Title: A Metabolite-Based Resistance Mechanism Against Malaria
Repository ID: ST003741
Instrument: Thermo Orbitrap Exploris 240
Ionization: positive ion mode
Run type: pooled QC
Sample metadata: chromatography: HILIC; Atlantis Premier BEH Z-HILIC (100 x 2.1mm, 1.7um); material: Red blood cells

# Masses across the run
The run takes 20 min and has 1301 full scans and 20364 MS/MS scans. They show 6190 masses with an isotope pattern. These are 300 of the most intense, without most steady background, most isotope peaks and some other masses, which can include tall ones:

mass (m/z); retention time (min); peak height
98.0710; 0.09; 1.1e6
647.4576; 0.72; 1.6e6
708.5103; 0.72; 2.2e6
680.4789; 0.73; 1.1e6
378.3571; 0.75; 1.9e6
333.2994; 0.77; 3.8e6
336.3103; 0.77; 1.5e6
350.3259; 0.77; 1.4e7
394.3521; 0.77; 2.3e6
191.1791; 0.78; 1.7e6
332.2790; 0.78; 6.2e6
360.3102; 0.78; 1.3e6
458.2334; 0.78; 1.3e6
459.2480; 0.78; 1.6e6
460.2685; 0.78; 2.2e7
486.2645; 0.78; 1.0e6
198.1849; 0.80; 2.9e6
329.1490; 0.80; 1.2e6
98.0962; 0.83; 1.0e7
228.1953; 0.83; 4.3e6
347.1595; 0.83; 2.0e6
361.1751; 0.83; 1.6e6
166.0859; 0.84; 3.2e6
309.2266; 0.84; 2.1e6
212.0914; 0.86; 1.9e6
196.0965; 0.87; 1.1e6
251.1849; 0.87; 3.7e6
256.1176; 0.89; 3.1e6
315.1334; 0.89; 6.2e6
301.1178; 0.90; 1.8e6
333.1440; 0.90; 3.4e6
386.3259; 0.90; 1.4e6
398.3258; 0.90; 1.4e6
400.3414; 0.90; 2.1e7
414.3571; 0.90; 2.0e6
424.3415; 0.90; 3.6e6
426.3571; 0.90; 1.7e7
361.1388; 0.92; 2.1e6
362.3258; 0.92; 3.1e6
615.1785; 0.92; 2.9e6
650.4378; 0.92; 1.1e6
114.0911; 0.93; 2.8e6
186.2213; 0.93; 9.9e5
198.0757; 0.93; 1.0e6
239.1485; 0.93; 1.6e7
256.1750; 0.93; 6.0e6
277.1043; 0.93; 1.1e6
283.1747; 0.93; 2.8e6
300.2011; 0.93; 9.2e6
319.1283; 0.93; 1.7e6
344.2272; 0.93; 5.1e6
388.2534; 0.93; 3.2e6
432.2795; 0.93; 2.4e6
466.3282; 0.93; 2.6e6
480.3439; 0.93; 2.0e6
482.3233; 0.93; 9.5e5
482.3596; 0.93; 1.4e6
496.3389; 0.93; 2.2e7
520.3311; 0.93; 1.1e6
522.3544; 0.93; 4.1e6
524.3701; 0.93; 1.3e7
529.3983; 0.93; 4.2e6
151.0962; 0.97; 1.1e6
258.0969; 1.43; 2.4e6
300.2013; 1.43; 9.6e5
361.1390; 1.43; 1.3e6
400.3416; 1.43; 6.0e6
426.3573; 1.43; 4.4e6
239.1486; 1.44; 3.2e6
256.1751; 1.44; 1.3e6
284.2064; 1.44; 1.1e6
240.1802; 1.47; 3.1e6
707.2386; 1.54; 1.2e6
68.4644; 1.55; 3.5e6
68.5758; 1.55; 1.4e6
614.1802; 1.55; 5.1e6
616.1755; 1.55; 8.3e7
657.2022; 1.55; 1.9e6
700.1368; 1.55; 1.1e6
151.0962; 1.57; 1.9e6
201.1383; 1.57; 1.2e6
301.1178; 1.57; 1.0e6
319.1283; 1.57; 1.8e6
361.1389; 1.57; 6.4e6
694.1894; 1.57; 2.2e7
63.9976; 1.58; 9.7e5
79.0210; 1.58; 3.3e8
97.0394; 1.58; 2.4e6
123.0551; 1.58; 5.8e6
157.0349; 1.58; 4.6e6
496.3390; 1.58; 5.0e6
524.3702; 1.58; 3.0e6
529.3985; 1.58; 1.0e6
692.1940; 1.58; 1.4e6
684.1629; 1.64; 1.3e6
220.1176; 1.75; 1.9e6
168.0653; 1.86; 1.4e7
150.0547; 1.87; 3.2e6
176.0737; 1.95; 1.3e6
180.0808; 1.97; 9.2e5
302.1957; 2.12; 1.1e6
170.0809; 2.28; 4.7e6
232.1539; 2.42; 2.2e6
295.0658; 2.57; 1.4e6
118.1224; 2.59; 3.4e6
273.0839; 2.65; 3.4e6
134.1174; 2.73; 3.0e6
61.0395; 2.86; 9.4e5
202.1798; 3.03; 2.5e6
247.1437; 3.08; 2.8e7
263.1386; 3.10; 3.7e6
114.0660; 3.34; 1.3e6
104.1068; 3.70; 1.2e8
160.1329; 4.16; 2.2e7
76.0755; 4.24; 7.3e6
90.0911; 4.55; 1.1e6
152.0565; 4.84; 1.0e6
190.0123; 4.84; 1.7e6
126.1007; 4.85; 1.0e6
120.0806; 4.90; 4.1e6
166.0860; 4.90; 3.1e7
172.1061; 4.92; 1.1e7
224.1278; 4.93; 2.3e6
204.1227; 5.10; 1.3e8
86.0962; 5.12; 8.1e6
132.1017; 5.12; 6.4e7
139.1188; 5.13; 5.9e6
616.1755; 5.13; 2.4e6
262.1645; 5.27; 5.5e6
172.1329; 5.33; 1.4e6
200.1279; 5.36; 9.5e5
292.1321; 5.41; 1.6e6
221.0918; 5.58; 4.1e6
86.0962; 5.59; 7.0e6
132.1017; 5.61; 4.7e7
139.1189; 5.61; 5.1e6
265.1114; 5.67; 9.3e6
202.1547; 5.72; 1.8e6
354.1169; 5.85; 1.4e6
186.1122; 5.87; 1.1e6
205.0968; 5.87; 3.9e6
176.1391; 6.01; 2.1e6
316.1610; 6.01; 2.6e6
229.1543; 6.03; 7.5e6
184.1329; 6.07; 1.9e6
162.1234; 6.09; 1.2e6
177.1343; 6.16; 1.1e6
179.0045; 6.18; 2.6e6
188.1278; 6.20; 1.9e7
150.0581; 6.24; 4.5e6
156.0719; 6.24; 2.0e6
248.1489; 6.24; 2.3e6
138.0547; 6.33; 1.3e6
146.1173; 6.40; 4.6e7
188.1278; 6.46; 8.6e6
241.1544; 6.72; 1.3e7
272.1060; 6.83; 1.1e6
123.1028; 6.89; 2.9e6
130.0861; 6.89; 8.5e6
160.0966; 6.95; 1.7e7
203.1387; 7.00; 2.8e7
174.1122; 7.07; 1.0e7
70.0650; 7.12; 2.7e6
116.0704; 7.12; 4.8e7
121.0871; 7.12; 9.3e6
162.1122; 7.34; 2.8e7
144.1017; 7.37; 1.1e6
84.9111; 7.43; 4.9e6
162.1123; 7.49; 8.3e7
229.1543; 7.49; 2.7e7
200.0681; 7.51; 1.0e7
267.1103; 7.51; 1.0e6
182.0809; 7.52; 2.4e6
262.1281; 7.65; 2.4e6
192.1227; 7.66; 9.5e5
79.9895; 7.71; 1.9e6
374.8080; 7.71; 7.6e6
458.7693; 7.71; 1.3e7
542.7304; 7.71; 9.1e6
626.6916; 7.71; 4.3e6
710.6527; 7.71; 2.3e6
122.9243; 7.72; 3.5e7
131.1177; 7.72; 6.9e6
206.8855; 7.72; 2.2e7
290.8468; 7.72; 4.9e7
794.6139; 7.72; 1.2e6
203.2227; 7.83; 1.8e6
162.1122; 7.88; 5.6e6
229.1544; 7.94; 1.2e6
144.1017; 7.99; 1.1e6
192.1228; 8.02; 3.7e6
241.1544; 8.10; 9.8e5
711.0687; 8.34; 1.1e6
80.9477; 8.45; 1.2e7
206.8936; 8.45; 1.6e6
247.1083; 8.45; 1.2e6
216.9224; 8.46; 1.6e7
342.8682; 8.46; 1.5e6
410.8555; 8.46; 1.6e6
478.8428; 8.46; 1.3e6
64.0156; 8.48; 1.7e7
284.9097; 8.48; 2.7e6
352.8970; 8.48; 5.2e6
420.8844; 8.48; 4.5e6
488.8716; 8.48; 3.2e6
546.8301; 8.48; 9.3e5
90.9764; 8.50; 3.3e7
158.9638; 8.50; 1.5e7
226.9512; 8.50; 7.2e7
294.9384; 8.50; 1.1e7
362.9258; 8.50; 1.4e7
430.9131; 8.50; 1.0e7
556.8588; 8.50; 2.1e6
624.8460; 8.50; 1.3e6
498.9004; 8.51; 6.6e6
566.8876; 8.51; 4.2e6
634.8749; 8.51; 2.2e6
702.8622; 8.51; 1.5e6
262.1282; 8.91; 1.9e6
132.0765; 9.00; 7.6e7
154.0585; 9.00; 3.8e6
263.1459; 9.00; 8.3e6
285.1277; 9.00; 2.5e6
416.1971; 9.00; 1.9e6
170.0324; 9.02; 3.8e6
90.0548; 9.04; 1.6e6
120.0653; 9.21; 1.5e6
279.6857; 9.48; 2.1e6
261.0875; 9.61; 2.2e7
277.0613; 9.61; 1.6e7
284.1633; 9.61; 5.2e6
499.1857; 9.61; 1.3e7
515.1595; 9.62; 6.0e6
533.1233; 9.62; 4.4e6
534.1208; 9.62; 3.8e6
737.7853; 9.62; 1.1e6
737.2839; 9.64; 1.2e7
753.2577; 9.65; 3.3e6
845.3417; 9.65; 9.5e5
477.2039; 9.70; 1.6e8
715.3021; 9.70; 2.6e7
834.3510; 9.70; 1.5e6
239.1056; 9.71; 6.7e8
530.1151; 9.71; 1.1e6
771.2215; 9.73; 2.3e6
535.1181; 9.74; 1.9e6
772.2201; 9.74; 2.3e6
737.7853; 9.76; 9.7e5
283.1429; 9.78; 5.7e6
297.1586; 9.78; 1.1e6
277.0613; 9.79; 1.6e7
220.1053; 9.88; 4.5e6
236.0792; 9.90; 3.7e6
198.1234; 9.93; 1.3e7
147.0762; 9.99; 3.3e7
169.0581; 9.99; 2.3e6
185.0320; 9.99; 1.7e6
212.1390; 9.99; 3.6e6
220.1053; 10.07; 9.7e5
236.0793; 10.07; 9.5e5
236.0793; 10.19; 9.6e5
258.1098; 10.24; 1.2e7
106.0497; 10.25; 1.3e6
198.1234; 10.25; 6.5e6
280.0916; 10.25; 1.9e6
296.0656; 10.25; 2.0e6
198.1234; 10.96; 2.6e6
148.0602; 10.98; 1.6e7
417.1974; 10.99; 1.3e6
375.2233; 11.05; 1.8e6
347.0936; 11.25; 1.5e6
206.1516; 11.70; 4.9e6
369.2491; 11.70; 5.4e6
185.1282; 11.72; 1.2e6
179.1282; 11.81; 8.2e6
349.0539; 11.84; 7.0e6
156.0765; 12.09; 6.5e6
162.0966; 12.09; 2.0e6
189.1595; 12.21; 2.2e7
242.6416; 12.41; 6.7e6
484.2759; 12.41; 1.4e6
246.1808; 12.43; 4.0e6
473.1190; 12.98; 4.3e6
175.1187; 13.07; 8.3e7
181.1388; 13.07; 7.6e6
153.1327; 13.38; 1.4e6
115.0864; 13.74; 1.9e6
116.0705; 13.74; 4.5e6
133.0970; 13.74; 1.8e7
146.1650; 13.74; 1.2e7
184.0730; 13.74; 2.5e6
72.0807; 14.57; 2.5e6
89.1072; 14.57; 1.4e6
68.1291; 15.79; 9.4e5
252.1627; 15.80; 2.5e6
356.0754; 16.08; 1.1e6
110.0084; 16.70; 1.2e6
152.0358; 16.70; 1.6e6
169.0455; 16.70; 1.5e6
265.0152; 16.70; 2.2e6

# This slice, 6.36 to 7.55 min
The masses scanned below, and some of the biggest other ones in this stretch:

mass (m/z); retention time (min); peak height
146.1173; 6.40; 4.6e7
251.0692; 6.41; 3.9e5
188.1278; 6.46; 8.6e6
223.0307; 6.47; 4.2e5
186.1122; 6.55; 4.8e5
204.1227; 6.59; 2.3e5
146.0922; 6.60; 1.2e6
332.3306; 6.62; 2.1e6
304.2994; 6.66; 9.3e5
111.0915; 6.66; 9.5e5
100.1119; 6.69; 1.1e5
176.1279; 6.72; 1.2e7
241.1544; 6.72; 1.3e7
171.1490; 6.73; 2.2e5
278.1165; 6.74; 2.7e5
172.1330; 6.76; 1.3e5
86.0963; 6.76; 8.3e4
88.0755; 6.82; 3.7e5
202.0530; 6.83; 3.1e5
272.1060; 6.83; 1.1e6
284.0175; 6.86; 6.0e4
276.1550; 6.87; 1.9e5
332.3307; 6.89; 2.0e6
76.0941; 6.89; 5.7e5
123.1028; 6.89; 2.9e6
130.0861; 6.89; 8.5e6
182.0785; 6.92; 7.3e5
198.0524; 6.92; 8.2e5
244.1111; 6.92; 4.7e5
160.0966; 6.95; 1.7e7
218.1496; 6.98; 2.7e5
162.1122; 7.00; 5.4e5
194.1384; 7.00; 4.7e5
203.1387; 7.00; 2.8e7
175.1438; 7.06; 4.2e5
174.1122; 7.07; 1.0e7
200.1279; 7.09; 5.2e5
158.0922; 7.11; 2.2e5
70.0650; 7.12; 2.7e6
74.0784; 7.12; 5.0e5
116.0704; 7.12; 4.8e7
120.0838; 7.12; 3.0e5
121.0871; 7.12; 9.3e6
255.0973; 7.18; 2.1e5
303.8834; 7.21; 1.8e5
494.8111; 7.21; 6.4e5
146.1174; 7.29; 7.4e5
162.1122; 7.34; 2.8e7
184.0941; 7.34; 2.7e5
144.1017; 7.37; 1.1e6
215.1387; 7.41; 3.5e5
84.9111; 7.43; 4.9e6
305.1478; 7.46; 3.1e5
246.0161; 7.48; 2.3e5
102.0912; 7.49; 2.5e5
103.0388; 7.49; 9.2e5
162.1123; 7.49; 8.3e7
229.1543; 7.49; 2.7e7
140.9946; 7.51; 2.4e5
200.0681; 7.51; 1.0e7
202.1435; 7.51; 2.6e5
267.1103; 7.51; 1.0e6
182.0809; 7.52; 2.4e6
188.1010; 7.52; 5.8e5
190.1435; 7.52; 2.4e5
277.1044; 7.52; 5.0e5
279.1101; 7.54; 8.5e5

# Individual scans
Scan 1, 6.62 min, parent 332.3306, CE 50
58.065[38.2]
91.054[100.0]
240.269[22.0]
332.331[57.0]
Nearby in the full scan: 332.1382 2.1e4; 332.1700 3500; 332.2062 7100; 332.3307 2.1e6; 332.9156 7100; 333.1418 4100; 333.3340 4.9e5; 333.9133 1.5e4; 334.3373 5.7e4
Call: Benzyl-dimethyl-tetradecylammonium, CCCCCCCCCCCCCC[N+](C)(C)Cc1ccccc1 or a close isomer (C23H42N, [M]+). Class: Benzene and substituted derivatives.
Peak formulas, by exact mass:
  m/z 58.065 C3H8N+
  m/z 91.054 C7H7+
  m/z 240.269 C16H34N+
  m/z 332.331 C23H42N+ (precursor)

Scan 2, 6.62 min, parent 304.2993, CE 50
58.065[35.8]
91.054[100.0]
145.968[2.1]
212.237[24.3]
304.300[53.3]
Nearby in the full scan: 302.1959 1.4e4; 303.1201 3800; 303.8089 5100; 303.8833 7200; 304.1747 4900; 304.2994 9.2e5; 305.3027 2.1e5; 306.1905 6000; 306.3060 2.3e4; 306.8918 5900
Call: Benzododecinium, CCCCCCCCCCCC[N+](C)(C)Cc1ccccc1 or a close isomer (C21H38N, [M]+). Class: Benzene and substituted derivatives.
Peak formulas, by exact mass:
  m/z 58.065 C3H8N+
  m/z 91.054 C7H7+
  m/z 212.237 C14H30N+
  m/z 304.300 C21H38N+ (precursor)

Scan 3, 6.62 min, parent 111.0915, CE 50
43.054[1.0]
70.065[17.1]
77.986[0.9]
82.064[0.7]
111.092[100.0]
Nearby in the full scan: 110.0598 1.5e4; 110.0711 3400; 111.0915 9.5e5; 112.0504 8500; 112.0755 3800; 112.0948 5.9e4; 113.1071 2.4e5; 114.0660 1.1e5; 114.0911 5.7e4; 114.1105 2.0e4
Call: The ion is C6H11N2+.
Peak formulas, by exact mass:
  m/z 43.054 C3H7+
  m/z 70.065 C4H8N+
  m/z 111.092 C6H11N2+ (precursor)

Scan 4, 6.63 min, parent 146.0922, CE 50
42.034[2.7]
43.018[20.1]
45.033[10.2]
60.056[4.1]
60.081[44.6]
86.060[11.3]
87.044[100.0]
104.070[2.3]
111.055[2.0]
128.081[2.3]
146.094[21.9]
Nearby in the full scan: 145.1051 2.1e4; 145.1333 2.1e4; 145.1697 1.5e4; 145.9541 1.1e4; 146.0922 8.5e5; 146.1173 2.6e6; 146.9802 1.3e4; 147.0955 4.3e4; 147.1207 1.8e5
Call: Formula C5H11N3O2, ion [M+H]+. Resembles 4-guanidinobutanoic acid (N=C(N)NCCCC(=O)O) but not peak for peak; possibly an isomer. Compound class: Organic acids and derivatives > Carboxylic acids and derivatives.
Peak formulas, by exact mass:
  m/z 43.018 C2H3O+
  m/z 45.033 C2H5O+
  m/z 86.060 C4H8NO+
  m/z 87.044 C4H7O2+
  m/z 104.070 C4H10NO2+
  m/z 111.055 C5H7N2O+
  m/z 128.081 C5H10N3O+
  m/z 146.094 C5H12N3O2+ (precursor)

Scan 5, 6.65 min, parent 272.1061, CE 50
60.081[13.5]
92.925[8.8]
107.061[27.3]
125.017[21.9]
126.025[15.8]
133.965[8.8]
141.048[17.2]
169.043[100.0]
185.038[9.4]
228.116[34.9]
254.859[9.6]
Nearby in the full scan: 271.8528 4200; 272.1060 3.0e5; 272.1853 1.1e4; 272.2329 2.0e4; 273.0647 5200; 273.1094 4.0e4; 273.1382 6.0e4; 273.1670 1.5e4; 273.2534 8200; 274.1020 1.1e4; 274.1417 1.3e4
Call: The ion is C11H18N3O3S+. Class: Carboxylic acids and derivatives.
Peak formulas, by exact mass:
  m/z 60.081 C3H10N+
  m/z 107.061 C6H7N2+
  m/z 125.017 C5H5N2S+
  m/z 126.025 C5H6N2S+•
  m/z 141.048 C6H9N2S+
  m/z 169.043 C7H9N2OS+
  m/z 185.038 C7H9N2O2S+
  m/z 228.116 C10H18N3OS+

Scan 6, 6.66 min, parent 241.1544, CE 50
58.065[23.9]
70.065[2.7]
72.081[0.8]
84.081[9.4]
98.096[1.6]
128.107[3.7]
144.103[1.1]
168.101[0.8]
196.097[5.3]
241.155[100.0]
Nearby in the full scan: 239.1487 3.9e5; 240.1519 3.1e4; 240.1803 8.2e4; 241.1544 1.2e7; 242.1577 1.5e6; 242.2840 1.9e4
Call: The ion is C12H21N2O3+. Class: Carboxylic acids and derivatives.
Peak formulas, by exact mass:
  m/z 58.065 C3H8N+
  m/z 70.065 C4H8N+
  m/z 84.081 C5H10N+
  m/z 98.096 C6H12N+
  m/z 128.107 C7H14NO+
  m/z 144.103 C7H14NO2+
  m/z 196.097 C10H14NO3+
  m/z 241.155 C12H21N2O3+ (precursor)

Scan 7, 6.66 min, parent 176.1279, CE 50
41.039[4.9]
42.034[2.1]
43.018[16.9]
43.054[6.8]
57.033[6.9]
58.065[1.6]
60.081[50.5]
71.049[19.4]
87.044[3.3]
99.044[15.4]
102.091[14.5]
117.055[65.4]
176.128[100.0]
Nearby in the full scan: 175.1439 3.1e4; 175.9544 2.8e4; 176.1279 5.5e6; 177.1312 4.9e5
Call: Level 3: related to the [M+H]+ ion of Carnitine, C[N+](C)(C)CC(O)CC(=O)[O-], with +CH2 (+14.0157 Da). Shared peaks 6, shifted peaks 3. Formula C8H17NO3, [M+H]+. Suggests one more CH2 (methylated form or homolog).
Peak formulas, by exact mass:
  m/z 41.039 C3H5+
  m/z 43.018 C2H3O+
  m/z 43.054 C3H7+
  m/z 57.033 C3H5O+
  m/z 58.065 C3H8N+
  m/z 60.081 C3H10N+
  m/z 71.049 C4H7O+
  m/z 99.044 C5H7O2+
  m/z 102.091 C5H12NO+
  m/z 117.055 C5H9O3+
  m/z 176.128 C8H18NO3+ (precursor)

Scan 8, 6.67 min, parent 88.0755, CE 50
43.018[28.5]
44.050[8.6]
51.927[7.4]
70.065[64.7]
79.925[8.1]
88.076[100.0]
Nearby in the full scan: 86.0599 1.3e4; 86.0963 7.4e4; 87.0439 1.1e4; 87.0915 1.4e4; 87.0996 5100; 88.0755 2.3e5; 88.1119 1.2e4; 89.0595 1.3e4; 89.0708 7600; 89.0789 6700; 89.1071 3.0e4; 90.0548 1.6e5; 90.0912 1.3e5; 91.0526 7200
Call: The ion is C4H10NO+.
Peak formulas, by exact mass:
  m/z 43.018 C2H3O+
  m/z 44.050 C2H6N+
  m/z 70.065 C4H8N+
  m/z 88.076 C4H10NO+ (precursor)

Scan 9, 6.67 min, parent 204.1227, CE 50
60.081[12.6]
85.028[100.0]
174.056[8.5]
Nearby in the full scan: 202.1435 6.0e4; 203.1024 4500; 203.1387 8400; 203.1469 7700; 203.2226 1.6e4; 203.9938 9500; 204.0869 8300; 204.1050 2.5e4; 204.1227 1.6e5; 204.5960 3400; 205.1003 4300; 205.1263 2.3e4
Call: The ion is C9H18NO4+.
Peak formulas, by exact mass:
  m/z 60.081 C3H10N+
  m/z 85.028 C4H5O2+

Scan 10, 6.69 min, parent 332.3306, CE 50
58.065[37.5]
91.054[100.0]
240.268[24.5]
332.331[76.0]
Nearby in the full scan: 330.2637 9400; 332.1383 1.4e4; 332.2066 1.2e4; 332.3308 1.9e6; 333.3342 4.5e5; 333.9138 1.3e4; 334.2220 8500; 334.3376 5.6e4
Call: Benzyl-dimethyl-tetradecylammonium, CCCCCCCCCCCCCC[N+](C)(C)Cc1ccccc1 or a close isomer (C23H42N, [M]+). Class: Benzene and substituted derivatives.
Peak formulas, by exact mass:
  m/z 58.065 C3H8N+
  m/z 91.054 C7H7+
  m/z 240.268 C16H34N+
  m/z 332.331 C23H42N+ (precursor)

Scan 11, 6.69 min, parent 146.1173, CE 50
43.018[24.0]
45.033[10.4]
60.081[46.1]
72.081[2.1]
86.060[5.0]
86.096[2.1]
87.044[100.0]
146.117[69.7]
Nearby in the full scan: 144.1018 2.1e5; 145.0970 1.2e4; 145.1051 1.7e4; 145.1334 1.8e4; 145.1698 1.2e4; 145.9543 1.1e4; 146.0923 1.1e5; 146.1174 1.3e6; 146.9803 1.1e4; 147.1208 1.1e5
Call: The ion is C7H16NO2+.
Peak formulas, by exact mass:
  m/z 43.018 C2H3O+
  m/z 45.033 C2H5O+
  m/z 60.081 C3H10N+
  m/z 86.060 C4H8NO+
  m/z 87.044 C4H7O2+
  m/z 146.117 C7H16NO2+ (precursor)

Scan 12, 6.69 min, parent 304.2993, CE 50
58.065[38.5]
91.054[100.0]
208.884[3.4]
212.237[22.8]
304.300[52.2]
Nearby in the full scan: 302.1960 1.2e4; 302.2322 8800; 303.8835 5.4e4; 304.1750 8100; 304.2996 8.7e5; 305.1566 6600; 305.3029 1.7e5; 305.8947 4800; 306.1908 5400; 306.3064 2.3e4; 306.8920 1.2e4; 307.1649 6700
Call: Benzododecinium, CCCCCCCCCCCC[N+](C)(C)Cc1ccccc1 or a close isomer (C21H38N, [M]+). Class: Benzene and substituted derivatives.
Peak formulas, by exact mass:
  m/z 58.065 C3H8N+
  m/z 91.054 C7H7+
  m/z 212.237 C14H30N+
  m/z 304.300 C21H38N+ (precursor)

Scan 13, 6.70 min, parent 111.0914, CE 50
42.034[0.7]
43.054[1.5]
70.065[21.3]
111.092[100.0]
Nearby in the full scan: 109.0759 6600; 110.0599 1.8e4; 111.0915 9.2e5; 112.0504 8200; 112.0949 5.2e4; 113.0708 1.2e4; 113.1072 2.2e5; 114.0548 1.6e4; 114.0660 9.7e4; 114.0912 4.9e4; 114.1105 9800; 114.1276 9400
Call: The ion is C6H11N2+.
Peak formulas, by exact mass:
  m/z 43.054 C3H7+
  m/z 70.065 C4H8N+
  m/z 111.092 C6H11N2+ (precursor)

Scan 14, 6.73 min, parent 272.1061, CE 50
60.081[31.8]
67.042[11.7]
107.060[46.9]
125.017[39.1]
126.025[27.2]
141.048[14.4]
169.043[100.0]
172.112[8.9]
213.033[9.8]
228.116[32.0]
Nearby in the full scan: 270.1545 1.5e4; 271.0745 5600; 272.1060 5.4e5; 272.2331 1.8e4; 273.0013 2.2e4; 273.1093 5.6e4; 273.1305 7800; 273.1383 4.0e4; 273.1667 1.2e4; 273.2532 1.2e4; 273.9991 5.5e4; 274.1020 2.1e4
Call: The ion is C11H18N3O3S+. Class: Carboxylic acids and derivatives.
Peak formulas, by exact mass:
  m/z 60.081 C3H10N+
  m/z 107.060 C6H7N2+
  m/z 125.017 C5H5N2S+
  m/z 126.025 C5H6N2S+•
  m/z 141.048 C6H9N2S+
  m/z 169.043 C7H9N2OS+
  m/z 213.033 C8H9N2O3S+
  m/z 228.116 C10H18N3OS+

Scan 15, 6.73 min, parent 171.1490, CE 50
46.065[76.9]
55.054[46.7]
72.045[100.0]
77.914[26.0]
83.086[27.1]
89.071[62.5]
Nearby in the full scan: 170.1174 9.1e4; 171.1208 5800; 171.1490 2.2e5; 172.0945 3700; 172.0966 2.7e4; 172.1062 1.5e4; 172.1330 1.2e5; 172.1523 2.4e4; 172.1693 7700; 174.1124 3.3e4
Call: 3-Cyclohexyl-1,1-dimethylurea, CN(C)C(=O)NC1CCCCC1; C9H18N2O, [M+H]+. No standard was run. Class: Organic carbonic acids and derivatives.
Ranked candidates for C9H18N2O [M+H]+:
  0.92 3-Cyclohexyl-1,1-dimethylurea, CN(C)C(=O)NC1CCCCC1
  0.08 not listed
Peak formulas, by exact mass:
  m/z 46.065 C2H8N+
  m/z 55.054 C4H7+
  m/z 72.045 C3H6NO+
  m/z 83.086 C6H11+ (piece *C1CCCCC1)
  m/z 89.071 C3H9N2O+

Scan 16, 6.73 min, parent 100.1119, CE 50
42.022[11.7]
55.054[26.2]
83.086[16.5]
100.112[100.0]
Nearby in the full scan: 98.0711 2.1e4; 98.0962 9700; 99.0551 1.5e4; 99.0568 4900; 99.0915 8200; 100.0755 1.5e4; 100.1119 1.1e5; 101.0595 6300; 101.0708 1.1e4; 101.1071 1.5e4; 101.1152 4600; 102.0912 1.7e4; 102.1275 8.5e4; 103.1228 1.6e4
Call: The ion is C6H14N+.
Peak formulas, by exact mass:
  m/z 55.054 C4H7+
  m/z 83.086 C6H11+
  m/z 100.112 C6H14N+ (precursor)

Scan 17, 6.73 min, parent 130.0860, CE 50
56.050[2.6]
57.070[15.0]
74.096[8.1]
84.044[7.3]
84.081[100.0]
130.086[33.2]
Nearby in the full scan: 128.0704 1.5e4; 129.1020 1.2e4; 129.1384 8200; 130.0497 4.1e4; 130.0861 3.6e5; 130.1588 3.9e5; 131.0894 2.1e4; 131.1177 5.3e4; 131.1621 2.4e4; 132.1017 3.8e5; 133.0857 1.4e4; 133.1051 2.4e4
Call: C6H12NO2+; most likely C6H11NO2 as [M+H]+. No structure assigned. Class: Carboxylic acids and derivatives.
Peak formulas, by exact mass:
  m/z 57.070 C4H9+
  m/z 74.096 C4H12N+
  m/z 84.044 C4H6NO+
  m/z 84.081 C5H10N+
  m/z 130.086 C6H12NO2+ (precursor)

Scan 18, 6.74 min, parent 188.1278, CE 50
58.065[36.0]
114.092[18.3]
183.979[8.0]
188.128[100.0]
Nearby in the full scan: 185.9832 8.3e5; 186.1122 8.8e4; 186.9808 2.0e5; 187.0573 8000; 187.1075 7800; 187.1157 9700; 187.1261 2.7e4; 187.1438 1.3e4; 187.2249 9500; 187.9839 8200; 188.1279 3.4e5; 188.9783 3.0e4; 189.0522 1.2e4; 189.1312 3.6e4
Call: C9H18NO3+; most likely C9H17NO3 as [M+H]+. No structure assigned.
Peak formulas, by exact mass:
  m/z 58.065 C3H8N+
  m/z 114.092 C6H12NO+
  m/z 188.128 C9H18NO3+ (precursor)

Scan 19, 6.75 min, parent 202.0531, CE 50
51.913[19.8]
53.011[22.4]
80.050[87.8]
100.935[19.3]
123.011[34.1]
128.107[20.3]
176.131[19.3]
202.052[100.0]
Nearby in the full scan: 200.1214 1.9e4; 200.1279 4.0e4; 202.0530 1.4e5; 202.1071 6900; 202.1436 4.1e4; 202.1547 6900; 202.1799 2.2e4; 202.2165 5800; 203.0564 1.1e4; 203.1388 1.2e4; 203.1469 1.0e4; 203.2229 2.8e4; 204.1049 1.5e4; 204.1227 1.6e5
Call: The ion is C8H12NO3S+. Class: Pyridines and derivatives.
Ranked candidates for C8H11NO3S [M+H]+:
  0.13 3-pyridin-1-ium-1-ylpropane-1-sulfonic acid, O=S(=O)([O-])CCC[n+]1ccccc1
  0.87 not listed
Peak formulas, by exact mass:
  m/z 80.050 C5H6N+
  m/z 123.011 C3H7O3S+
  m/z 202.052 C8H12NO3S+ (precursor)

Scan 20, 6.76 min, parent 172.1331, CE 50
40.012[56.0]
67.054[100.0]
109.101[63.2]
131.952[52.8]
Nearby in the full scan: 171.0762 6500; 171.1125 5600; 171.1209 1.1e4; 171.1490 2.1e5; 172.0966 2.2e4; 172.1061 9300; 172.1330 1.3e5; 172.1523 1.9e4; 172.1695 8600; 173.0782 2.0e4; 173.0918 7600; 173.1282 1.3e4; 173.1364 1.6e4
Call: The ion is C9H18NO2+.
Peak formulas, by exact mass:
  m/z 67.054 C5H7+
  m/z 109.101 C8H13+

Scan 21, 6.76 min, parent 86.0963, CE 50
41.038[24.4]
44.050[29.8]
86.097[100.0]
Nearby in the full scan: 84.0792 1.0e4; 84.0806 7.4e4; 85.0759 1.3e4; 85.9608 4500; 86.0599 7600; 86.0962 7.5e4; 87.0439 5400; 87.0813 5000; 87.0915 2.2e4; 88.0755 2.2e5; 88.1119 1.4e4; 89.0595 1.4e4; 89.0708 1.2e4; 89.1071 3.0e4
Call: The ion is C5H12N+. Possibly formed in the source.
Peak formulas, by exact mass:
  m/z 41.038 C3H5+
  m/z 44.050 C2H6N+
  m/z 86.097 C5H12N+ (precursor)

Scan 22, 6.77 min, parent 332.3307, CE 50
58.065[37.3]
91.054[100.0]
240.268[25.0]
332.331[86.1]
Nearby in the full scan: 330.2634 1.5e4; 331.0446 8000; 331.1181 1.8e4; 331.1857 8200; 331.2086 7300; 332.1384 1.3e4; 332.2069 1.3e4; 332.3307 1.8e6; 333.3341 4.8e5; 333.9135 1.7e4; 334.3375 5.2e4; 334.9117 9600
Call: Benzyl-dimethyl-tetradecylammonium, CCCCCCCCCCCCCC[N+](C)(C)Cc1ccccc1 or a close isomer (C23H42N, [M]+). Class: Benzene and substituted derivatives.
Peak formulas, by exact mass:
  m/z 58.065 C3H8N+
  m/z 91.054 C7H7+
  m/z 240.268 C16H34N+
  m/z 332.331 C23H42N+ (precursor)

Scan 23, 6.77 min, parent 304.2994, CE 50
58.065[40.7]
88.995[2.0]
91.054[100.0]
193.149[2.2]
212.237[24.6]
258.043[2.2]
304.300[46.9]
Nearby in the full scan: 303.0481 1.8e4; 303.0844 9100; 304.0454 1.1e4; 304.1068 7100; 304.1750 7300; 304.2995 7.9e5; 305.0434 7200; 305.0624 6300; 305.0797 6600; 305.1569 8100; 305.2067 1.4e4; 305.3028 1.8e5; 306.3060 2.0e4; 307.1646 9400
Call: The ion is C21H38N+. Class: Benzene and substituted derivatives.
Peak formulas, by exact mass:
  m/z 58.065 C3H8N+
  m/z 91.054 C7H7+
  m/z 212.237 C14H30N+
  m/z 304.300 C21H38N+ (precursor)

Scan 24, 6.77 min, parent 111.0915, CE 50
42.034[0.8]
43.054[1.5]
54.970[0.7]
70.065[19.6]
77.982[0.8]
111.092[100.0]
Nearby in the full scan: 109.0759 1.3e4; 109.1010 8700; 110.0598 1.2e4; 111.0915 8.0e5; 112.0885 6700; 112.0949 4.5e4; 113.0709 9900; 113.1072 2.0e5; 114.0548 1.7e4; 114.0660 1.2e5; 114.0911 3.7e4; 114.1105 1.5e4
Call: The ion is C6H11N2+.
Peak formulas, by exact mass:
  m/z 42.034 C2H4N+
  m/z 43.054 C3H7+
  m/z 70.065 C4H8N+
  m/z 111.092 C6H11N2+ (precursor)

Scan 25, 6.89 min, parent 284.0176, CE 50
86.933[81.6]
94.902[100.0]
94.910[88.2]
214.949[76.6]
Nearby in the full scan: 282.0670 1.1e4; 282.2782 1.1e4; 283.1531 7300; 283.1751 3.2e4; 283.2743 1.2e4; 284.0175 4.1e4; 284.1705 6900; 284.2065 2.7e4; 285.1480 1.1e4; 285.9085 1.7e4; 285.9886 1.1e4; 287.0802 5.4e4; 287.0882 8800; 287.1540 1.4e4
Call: Likely inorganic or metal-containing ion.

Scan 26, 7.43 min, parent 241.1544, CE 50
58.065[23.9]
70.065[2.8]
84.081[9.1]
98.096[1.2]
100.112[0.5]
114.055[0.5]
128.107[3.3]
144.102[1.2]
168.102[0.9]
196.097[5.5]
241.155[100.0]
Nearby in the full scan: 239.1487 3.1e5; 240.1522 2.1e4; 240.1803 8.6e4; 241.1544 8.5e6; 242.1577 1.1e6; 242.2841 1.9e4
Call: The ion is C12H21N2O3+. Class: Carboxylic acids and derivatives.
Peak formulas, by exact mass:
  m/z 58.065 C3H8N+
  m/z 70.065 C4H8N+
  m/z 84.081 C5H10N+
  m/z 98.096 C6H12N+
  m/z 128.107 C7H14NO+
  m/z 144.102 C7H14NO2+
  m/z 196.097 C10H14NO3+
  m/z 241.155 C12H21N2O3+ (precursor)

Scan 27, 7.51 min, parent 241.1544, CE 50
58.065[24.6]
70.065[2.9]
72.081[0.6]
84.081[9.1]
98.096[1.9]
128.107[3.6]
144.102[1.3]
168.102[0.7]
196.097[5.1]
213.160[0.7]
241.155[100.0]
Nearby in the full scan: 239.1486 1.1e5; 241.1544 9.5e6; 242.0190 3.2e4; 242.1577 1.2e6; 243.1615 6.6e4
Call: The ion is C12H21N2O3+. Class: Carboxylic acids and derivatives.
Peak formulas, by exact mass:
  m/z 58.065 C3H8N+
  m/z 70.065 C4H8N+
  m/z 84.081 C5H10N+
  m/z 98.096 C6H12N+
  m/z 128.107 C7H14NO+
  m/z 144.102 C7H14NO2+
  m/z 196.097 C10H14NO3+
  m/z 241.155 C12H21N2O3+ (precursor)

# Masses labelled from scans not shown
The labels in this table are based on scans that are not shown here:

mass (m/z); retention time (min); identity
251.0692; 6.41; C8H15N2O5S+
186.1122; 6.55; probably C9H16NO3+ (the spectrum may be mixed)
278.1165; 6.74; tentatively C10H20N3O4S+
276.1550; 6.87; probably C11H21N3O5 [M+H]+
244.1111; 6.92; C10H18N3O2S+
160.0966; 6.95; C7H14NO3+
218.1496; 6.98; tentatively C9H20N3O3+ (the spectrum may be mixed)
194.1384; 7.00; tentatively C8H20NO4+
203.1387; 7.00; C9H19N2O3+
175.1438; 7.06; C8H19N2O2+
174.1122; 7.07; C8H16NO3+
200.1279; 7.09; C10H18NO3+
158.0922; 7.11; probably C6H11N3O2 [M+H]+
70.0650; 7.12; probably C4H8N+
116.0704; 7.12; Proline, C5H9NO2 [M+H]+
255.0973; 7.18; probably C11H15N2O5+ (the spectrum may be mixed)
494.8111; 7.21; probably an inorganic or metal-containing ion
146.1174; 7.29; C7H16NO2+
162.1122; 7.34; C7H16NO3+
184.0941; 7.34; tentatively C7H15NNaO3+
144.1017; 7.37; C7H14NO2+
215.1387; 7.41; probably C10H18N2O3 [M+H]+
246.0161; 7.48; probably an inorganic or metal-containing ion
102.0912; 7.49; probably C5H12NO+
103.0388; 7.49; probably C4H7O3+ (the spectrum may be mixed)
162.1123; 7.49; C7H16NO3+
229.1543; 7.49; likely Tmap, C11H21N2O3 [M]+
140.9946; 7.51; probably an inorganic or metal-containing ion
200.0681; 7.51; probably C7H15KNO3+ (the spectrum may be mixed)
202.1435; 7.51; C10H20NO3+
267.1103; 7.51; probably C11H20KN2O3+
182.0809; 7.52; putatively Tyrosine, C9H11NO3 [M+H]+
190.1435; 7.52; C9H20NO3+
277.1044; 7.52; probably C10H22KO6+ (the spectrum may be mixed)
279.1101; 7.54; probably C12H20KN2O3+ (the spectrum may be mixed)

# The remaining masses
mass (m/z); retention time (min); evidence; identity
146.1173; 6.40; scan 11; C7H16NO2+
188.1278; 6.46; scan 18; probably C9H17NO3 [M+H]+
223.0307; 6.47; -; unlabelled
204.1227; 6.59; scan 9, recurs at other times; C9H18NO4+ (perhaps background, or a peak's tail)
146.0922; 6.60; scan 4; tentatively 4-guanidinobutanoic acid or an isomer, C5H11N3O2 [M+H]+
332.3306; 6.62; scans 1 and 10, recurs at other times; Benzyl-dimethyl-tetradecylammonium or an isomer, C23H42N [M]+, usually a lab contaminant (perhaps background, or a peak's tail)
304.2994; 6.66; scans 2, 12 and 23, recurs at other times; Benzododecinium or an isomer, C21H38N [M]+, usually a lab contaminant (perhaps background, or a peak's tail)
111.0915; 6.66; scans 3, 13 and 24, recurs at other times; C6H11N2+ (perhaps background, or a peak's tail)
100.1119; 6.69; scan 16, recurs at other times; C6H14N+ (perhaps background, or a peak's tail)
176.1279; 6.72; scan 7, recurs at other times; probably C8H17NO3 [M+H]+ (perhaps background, or a peak's tail)
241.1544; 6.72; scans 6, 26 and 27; C12H21N2O3+
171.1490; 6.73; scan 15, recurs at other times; 3-Cyclohexyl-1,1-dimethylurea, C9H18N2O [M+H]+ (perhaps background, or a peak's tail)
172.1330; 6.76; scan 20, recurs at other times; C9H18NO2+ (perhaps background, or a peak's tail)
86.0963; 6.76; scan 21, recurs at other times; C5H12N+ (perhaps background, or a peak's tail)
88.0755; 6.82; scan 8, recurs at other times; C4H10NO+ (perhaps background, or a peak's tail)
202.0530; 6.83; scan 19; C8H12NO3S+
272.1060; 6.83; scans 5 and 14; C11H18N3O3S+
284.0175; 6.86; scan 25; probably an inorganic or metal-containing ion
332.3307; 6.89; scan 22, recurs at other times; Benzyl-dimethyl-tetradecylammonium or an isomer, C23H42N [M]+, usually a lab contaminant (perhaps background, or a peak's tail)
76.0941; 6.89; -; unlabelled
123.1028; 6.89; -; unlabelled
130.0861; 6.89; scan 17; probably C6H11NO2 [M+H]+
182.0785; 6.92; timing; probably [M+Na]+ of the molecule that gives 160.0966 (C7H13NO3)
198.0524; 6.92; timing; probably [M+K]+ of the molecule that gives 160.0966 (C7H13NO3)
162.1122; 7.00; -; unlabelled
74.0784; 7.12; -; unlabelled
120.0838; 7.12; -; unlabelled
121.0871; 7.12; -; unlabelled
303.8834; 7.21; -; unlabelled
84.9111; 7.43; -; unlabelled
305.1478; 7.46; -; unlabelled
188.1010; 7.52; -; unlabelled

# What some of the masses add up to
- At 6.95 min, 3 masses probably come from one molecule, C7H13NO3: 160.0966 [M+H]+, 182.0785 [M+Na]+ and 198.0524 [M+K]+.